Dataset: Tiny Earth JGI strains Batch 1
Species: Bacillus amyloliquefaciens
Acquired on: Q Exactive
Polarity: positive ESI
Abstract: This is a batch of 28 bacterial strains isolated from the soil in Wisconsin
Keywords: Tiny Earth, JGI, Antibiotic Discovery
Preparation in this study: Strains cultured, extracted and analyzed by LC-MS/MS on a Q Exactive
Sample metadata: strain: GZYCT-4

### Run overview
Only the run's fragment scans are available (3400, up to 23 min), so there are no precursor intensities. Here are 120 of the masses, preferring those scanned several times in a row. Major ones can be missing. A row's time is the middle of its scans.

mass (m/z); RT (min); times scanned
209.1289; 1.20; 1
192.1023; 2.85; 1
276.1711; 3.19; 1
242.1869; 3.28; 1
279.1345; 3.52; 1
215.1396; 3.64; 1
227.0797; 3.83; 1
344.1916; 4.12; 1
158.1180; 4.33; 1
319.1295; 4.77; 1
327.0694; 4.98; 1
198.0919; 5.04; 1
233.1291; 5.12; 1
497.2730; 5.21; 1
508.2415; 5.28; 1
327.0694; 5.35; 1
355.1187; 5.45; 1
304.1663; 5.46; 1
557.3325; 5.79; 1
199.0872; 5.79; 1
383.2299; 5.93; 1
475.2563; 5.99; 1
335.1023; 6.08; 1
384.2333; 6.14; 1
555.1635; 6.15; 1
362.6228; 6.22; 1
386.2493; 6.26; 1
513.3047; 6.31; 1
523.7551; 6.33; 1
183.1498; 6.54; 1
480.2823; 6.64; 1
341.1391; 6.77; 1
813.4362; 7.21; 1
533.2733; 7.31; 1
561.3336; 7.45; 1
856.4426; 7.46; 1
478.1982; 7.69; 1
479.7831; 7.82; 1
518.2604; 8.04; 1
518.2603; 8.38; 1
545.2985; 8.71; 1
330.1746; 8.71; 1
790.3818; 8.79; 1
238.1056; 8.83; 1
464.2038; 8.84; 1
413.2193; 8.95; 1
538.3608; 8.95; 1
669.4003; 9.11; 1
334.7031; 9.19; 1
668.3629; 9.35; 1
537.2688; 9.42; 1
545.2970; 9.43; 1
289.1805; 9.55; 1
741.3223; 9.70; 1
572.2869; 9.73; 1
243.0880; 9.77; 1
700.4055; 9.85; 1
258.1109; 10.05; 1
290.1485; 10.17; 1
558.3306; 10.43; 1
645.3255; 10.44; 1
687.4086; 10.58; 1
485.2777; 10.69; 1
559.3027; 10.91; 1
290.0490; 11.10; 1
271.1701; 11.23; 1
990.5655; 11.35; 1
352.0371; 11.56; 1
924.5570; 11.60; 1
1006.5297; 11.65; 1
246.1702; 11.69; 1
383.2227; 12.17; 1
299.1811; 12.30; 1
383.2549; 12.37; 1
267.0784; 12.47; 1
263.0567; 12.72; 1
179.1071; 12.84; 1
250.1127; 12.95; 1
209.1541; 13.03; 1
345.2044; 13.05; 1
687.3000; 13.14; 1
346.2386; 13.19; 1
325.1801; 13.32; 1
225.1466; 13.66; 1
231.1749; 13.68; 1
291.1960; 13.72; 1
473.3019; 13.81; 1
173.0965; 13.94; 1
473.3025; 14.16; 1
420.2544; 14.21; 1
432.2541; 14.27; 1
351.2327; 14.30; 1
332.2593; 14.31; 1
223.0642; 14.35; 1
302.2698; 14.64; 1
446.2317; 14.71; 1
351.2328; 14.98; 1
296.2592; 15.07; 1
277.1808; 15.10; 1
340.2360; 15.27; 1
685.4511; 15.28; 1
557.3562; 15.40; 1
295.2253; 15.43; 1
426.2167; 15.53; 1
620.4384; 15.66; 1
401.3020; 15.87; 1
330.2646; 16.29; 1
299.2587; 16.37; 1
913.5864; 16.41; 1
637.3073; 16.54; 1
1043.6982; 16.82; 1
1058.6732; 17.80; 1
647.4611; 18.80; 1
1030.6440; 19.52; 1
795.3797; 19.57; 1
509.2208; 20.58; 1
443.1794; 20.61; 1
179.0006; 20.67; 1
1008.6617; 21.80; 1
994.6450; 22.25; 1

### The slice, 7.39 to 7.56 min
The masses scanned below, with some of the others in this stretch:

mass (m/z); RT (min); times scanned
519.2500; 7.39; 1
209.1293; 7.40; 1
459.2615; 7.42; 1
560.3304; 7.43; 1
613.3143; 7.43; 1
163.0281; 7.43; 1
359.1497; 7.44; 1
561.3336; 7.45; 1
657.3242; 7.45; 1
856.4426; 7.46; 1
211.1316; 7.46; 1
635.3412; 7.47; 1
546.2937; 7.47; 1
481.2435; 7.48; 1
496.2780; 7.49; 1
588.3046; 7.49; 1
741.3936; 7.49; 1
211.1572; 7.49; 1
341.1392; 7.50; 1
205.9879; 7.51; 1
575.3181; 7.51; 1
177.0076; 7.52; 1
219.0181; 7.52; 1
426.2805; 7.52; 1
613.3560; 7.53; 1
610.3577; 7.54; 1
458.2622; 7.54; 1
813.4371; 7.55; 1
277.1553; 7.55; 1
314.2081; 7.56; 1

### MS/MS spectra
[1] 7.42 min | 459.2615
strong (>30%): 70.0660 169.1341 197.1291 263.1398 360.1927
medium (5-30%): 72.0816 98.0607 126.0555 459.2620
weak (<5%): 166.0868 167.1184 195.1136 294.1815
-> Likely formula C24H34N4O5 ([M+H]+, ion C24H35N4O5+). Class: Polypeptides.
Chance of each structure for C24H34N4O5 [M+H]+: 0.22 CC(C)C(N)C(=O)N1CCCC1C(=O)N1CCCC1C(=O)NC(Cc1ccccc1)C(=O)O (in silico); 0.78 other
Annotated peaks: m/z 459.2620 C24H35N4O5+ (precursor); m/z 360.1927 C19H26N3O4+ loss of C5H9NO; m/z 263.1398 C14H19N2O3+; m/z 197.1291 C10H17N2O2+; m/z 169.1341 C9H17N2O+; m/z 126.0555 C6H8NO2+; m/z 98.0607 C5H8NO+; m/z 72.0816 C4H10N+; m/z 70.0660 C4H8N+

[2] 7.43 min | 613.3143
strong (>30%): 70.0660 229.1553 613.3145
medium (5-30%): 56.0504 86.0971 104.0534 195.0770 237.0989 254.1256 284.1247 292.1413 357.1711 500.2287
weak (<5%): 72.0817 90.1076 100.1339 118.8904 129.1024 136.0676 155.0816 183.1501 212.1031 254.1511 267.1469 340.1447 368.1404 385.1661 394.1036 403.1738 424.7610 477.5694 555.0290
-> Best ion formula, uncertain: C26H45N8O7S+.
Annotated peaks: m/z 613.3145 C26H45N8O7S+ (precursor); m/z 368.1404 C15H22N5O4S+; m/z 292.1413 C13H18N5O3+; m/z 284.1247 C12H18N3O5+; m/z 254.1256 C10H16N5O3+; m/z 237.0989 C10H13N4O3+; m/z 229.1553 C11H21N2O3+; m/z 212.1031 C9H14N3O3+; m/z 155.0816 C7H11N2O2+; m/z 104.0534 C4H10NS+; m/z 86.0971 C5H12N+; m/z 70.0660 C4H8N+; m/z 56.0504 C3H6N+

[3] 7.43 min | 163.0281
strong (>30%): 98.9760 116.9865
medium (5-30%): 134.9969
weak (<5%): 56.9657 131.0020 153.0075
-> Likely inorganic or metal-containing ion.

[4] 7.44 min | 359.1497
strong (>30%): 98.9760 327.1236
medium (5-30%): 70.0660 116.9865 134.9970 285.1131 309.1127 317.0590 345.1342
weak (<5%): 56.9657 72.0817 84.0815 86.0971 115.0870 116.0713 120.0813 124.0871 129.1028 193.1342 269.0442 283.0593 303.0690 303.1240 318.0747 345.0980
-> Best ion formula, uncertain: C20H23O6+.
Annotated peaks: m/z 345.1342 C19H21O6+ loss of CH2; m/z 327.1236 C19H19O5+ loss of CH4O; m/z 309.1127 C19H17O4+; m/z 303.1240 C17H19O5+ loss of C3H4O; m/z 285.1131 C17H17O4+ loss of C3H6O2

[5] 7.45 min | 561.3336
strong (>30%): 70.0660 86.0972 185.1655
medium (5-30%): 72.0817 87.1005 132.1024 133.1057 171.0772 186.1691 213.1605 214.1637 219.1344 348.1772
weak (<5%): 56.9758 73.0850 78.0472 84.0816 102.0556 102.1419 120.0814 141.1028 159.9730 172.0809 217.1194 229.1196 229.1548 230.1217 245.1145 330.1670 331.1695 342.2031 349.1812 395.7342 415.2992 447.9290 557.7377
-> Likely formula C25H45N5O9 ([M+H]+, ion C25H46N5O9+). Class: Carboxylic acids and derivatives. What was isolated is the M+1 isotope of that ion.

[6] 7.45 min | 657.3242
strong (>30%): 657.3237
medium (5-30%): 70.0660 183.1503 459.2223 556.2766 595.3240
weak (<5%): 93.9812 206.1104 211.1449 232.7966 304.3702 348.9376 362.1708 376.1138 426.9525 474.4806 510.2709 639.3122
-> Likely formula C30H46N6O9 ([M+Na]+, ion C30H46N6NaO9+). Class: Polypeptides.
Annotated peaks: m/z 657.3237 C30H46N6NaO9+ (precursor); m/z 639.3122 C30H44N6NaO8+ loss of H2O; m/z 595.3240 C29H44N6NaO6+ loss of CH2O3; m/z 556.2766 C26H39N5NaO7+; m/z 376.1138 C15H19N3NaO7+; m/z 362.1708 C16H25N3NaO5+; m/z 211.1449 C11H19N2O2+; m/z 206.1104 C16H14+•; m/z 183.1503 C10H19N2O+; m/z 70.0660 C4H8N+

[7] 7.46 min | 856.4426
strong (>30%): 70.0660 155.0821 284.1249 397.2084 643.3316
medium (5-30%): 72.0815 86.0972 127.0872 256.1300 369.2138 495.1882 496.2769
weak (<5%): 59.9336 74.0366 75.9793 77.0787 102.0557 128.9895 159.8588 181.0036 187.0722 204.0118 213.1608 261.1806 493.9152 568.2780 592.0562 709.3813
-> Likely formula C37H61N9O14 ([M+H]+, ion C37H62N9O14+).
Annotated peaks: m/z 643.3316 C28H47N6O11+; m/z 568.2780 C28H42NO11+; m/z 496.2769 C22H42NO11+; m/z 495.1882 C24H31O11+; m/z 397.2084 C17H33O10+; m/z 284.1249 C12H18N3O5+; m/z 256.1300 C11H18N3O4+; m/z 187.0722 C7H11N2O4+; m/z 155.0821 C7H11N2O2+; m/z 127.0872 C6H11N2O+; m/z 86.0972 C5H12N+; m/z 72.0815 C4H10N+; m/z 70.0660 C4H8N+

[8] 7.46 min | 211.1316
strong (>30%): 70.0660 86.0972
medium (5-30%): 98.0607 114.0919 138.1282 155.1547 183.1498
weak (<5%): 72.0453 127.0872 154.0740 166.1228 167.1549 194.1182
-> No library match. Formula: undetermined. Fragments with one fitting formula: 138.1282 C9H16N+, 86.0972 C5H12N+. Commonly read as 86.0972 (leucine or isoleucine immonium), though other structures fit.

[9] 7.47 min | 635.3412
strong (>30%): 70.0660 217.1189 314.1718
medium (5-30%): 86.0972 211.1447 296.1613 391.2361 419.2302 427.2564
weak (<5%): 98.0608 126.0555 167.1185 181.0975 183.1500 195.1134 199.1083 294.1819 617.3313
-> Likely formula C30H46N6O9 ([M+H]+, ion C30H47N6O9+).
Chance of each structure for C30H46N6O9 [M+H]+: 0.12 CC(C)CC(NC(=O)C1CCCN1C(=O)C1CCC(=O)N1)C(=O)N1CCCC1C(=O)N1CCCC1C(=O)NC(C(=O)O)C(C)O (in silico); 0.88 other
Annotated peaks: m/z 427.2564 C20H35N4O6+; m/z 391.2361 C20H31N4O4+; m/z 314.1718 C14H24N3O5+; m/z 296.1613 C14H22N3O4+; m/z 217.1189 C9H17N2O4+; m/z 211.1447 C11H19N2O2+; m/z 199.1083 C9H15N2O3+; m/z 126.0555 C6H8NO2+; m/z 86.0972 C5H12N+; m/z 70.0660 C4H8N+

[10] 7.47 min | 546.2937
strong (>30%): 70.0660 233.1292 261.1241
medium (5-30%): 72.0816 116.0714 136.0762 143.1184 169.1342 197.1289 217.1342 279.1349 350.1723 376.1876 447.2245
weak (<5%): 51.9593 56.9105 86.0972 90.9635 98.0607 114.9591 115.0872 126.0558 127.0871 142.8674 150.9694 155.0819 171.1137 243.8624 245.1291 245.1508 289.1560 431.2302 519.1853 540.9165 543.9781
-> [M+H]+ of C27H39N5O7; a weak lead is CC(N)C(=O)NC(C(=O)N1CCCC1C(=O)NC(Cc1ccc(O)cc1)C(=O)N1CCCC1C(=O)O)C(C)C or something close to it. Class: Polypeptides.
Chance of each structure for C27H39N5O7 [M+H]+: 0.34 CC(N)C(=O)NC(C(=O)N1CCCC1C(=O)NC(Cc1ccc(O)cc1)C(=O)N1CCCC1C(=O)O)C(C)C; 0.66 other
Annotated peaks: m/z 447.2245 C22H31N4O6+ loss of C5H9NO; m/z 376.1876 C19H26N3O5+; m/z 350.1723 C17H24N3O5+; m/z 279.1349 C14H19N2O4+; m/z 261.1241 C14H17N2O3+; m/z 233.1292 C13H17N2O2+; m/z 217.1342 C13H17N2O+; m/z 197.1289 C10H17N2O2+; m/z 169.1342 C9H17N2O+; m/z 143.1184 C7H15N2O+; m/z 136.0762 C8H10NO+; m/z 116.0714 C5H10NO2+; m/z 72.0816 C4H10N+; m/z 70.0660 C4H8N+

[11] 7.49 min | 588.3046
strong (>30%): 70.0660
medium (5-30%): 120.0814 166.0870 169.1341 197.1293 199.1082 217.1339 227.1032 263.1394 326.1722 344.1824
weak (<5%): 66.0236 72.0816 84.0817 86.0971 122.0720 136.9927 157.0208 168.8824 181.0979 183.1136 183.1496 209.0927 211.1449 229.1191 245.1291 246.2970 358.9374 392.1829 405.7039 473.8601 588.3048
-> Likely formula C29H41N5O8 ([M+H]+, ion C29H42N5O8+). Class: Polypeptides.
Chance of each structure for C29H41N5O8 [M+H]+: 0.17 CC(C)C(NC(=O)C(CCC(=O)O)NC(=O)C1CCCN1C(=O)C(Cc1ccccc1)NC(=O)C1CCCN1)C(=O)O (in silico); 0.05 CC(C)C(NC(=O)C(CCC(=O)O)NC(=O)C1CCCN1C(=O)C1CCCN1C(=O)C(N)Cc1ccccc1)C(=O)O (in silico); 0.78 other
Annotated peaks: m/z 588.3048 C29H42N5O8+ (precursor); m/z 344.1824 C15H26N3O6+; m/z 326.1722 C15H24N3O5+; m/z 263.1394 C14H19N2O3+; m/z 227.1032 C10H15N2O4+; m/z 217.1339 C13H17N2O+; m/z 199.1082 C9H15N2O3+; m/z 197.1293 C10H17N2O2+; m/z 169.1341 C9H17N2O+; m/z 166.0870 C9H12NO2+; m/z 120.0814 C8H10N+; m/z 70.0660 C4H8N+

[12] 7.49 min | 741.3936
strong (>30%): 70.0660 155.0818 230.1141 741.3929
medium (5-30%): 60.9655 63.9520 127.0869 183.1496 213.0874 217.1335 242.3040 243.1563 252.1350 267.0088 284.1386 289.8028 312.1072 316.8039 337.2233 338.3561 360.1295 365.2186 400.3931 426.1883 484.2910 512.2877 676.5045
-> Likely formula C36H52N8O9 ([M+H]+, ion C36H53N8O9+). This scan alone may not settle the call.
Chance of each structure for C36H52N8O9 [M+H]+: 0.32 CCC(C)C(NC(=O)C1CCCN1C(=O)CNC(=O)C1CCCN1C(=O)C(N)Cc1ccccc1)C(=O)N1CCCC1C(=O)NC(CC(N)=O)C(=O)O; 0.68 other
Annotated peaks: m/z 741.3929 C36H53N8O9+ (precursor); m/z 426.1883 C19H28N3O8+; m/z 365.2186 C17H33O8+; m/z 360.1295 C15H22NO9+; m/z 337.2233 C16H33O7+; m/z 312.1072 C10H14N7O5+; m/z 252.1350 C12H18N3O3+; m/z 230.1141 C9H16N3O4+; m/z 217.1335 C13H17N2O+; m/z 213.0874 C9H13N2O4+; m/z 183.1496 C10H19N2O+; m/z 155.0818 C7H11N2O2+; m/z 127.0869 C6H11N2O+; m/z 70.0660 C4H8N+

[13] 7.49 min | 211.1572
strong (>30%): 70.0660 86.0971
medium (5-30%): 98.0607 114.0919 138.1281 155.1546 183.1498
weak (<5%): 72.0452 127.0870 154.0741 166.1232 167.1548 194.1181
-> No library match. Formula: undetermined. Fragments with one fitting formula: 155.1546 C9H19N2+, 138.1281 C9H16N+, 114.0919 C6H12NO+, 98.0607 C5H8NO+, 86.0971 C5H12N+. Commonly read as 86.0971 (leucine or isoleucine immonium), though other structures fit.

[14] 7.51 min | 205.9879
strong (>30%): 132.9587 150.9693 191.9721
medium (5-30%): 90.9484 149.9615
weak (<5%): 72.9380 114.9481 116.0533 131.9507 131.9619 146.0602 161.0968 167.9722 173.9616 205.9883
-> Likely inorganic or metal-containing ion.

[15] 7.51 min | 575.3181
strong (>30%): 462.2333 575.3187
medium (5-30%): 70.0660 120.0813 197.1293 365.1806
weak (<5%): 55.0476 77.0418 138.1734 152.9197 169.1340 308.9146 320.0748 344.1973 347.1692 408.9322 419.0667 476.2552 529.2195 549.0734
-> Likely formula C26H44N6O7 ([M+Na]+, ion C26H44N6NaO7+). This scan alone may not settle the call.
Annotated peaks: m/z 575.3187 C26H44N6NaO7+ (precursor); m/z 462.2333 C20H33N5NaO6+; m/z 365.1806 C15H26N4NaO5+; m/z 347.1692 C12H23N6O6+; m/z 320.0748 C13H15NNaO7+; m/z 197.1293 C10H17N2O2+; m/z 169.1340 C9H17N2O+; m/z 120.0813 C8H10N+; m/z 70.0660 C4H8N+

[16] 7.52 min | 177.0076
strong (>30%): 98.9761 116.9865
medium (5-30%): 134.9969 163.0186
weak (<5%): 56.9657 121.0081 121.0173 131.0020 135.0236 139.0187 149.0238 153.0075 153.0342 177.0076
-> Reads as calcium adduct ion (CaC4H9O5+).

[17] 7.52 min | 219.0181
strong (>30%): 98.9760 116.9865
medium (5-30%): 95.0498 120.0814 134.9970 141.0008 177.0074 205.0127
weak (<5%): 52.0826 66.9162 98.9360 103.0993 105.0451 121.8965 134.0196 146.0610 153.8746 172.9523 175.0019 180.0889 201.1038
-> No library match. Ranked ion formulas (unconfirmed): C4H13O6P2+ 0.11. Losses from the precursor: C2H2O to 177.0074.

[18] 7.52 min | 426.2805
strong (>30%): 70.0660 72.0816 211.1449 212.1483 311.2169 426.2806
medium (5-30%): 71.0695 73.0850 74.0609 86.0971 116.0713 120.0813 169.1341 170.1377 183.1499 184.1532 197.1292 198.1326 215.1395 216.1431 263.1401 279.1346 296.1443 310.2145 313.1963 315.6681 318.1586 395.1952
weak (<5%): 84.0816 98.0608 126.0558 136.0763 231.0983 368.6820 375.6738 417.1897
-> Likely formula C21H36N4O5 ([M+H]+, ion C21H37N4O5+). What was isolated is the M+1 isotope of that ion.

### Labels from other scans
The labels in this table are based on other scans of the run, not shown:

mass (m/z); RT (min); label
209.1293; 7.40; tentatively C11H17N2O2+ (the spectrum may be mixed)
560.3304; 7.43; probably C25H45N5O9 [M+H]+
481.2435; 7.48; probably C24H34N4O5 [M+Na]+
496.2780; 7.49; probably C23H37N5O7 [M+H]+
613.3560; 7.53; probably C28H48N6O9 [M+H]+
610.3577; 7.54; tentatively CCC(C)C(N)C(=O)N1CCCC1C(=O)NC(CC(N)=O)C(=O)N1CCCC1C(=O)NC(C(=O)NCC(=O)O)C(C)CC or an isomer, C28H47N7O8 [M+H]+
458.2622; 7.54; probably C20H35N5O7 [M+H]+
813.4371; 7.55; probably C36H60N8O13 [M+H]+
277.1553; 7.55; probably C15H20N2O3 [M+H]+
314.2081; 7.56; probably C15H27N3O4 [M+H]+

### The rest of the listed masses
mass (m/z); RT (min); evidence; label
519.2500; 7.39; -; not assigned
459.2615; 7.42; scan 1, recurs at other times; probably C24H34N4O5 [M+H]+ (perhaps background, or a peak's tail)
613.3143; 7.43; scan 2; tentatively C26H45N8O7S+
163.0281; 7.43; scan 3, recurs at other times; probably an inorganic or metal-containing ion (perhaps background, or a peak's tail)
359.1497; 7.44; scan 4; tentatively C20H23O6+
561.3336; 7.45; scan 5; perhaps an isotope peak of C25H46N5O9+
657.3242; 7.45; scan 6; probably C30H46N6O9 [M+Na]+
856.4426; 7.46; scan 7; probably C37H61N9O14 [M+H]+
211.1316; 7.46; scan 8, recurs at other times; not assigned (perhaps background, or a peak's tail)
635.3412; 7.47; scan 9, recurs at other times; probably C30H46N6O9 [M+H]+ (perhaps background, or a peak's tail)
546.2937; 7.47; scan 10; tentatively CC(N)C(=O)NC(C(=O)N1CCCC1C(=O)NC(Cc1ccc(O)cc1)C(=O)N1CCCC1C(=O)O)C(C)C or an isomer, C27H39N5O7 [M+H]+
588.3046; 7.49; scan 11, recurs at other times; probably C29H41N5O8 [M+H]+ (perhaps background, or a peak's tail)
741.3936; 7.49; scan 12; probably C36H52N8O9 [M+H]+
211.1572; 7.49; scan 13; not assigned
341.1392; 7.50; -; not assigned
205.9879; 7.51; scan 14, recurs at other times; probably an inorganic or metal-containing ion (perhaps background, or a peak's tail)
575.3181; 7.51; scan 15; probably C26H44N6O7 [M+Na]+
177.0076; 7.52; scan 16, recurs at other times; probably a calcium adduct ion (perhaps background, or a peak's tail)
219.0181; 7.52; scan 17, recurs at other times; not assigned (perhaps background, or a peak's tail)
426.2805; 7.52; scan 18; perhaps an isotope peak of C21H37N4O5+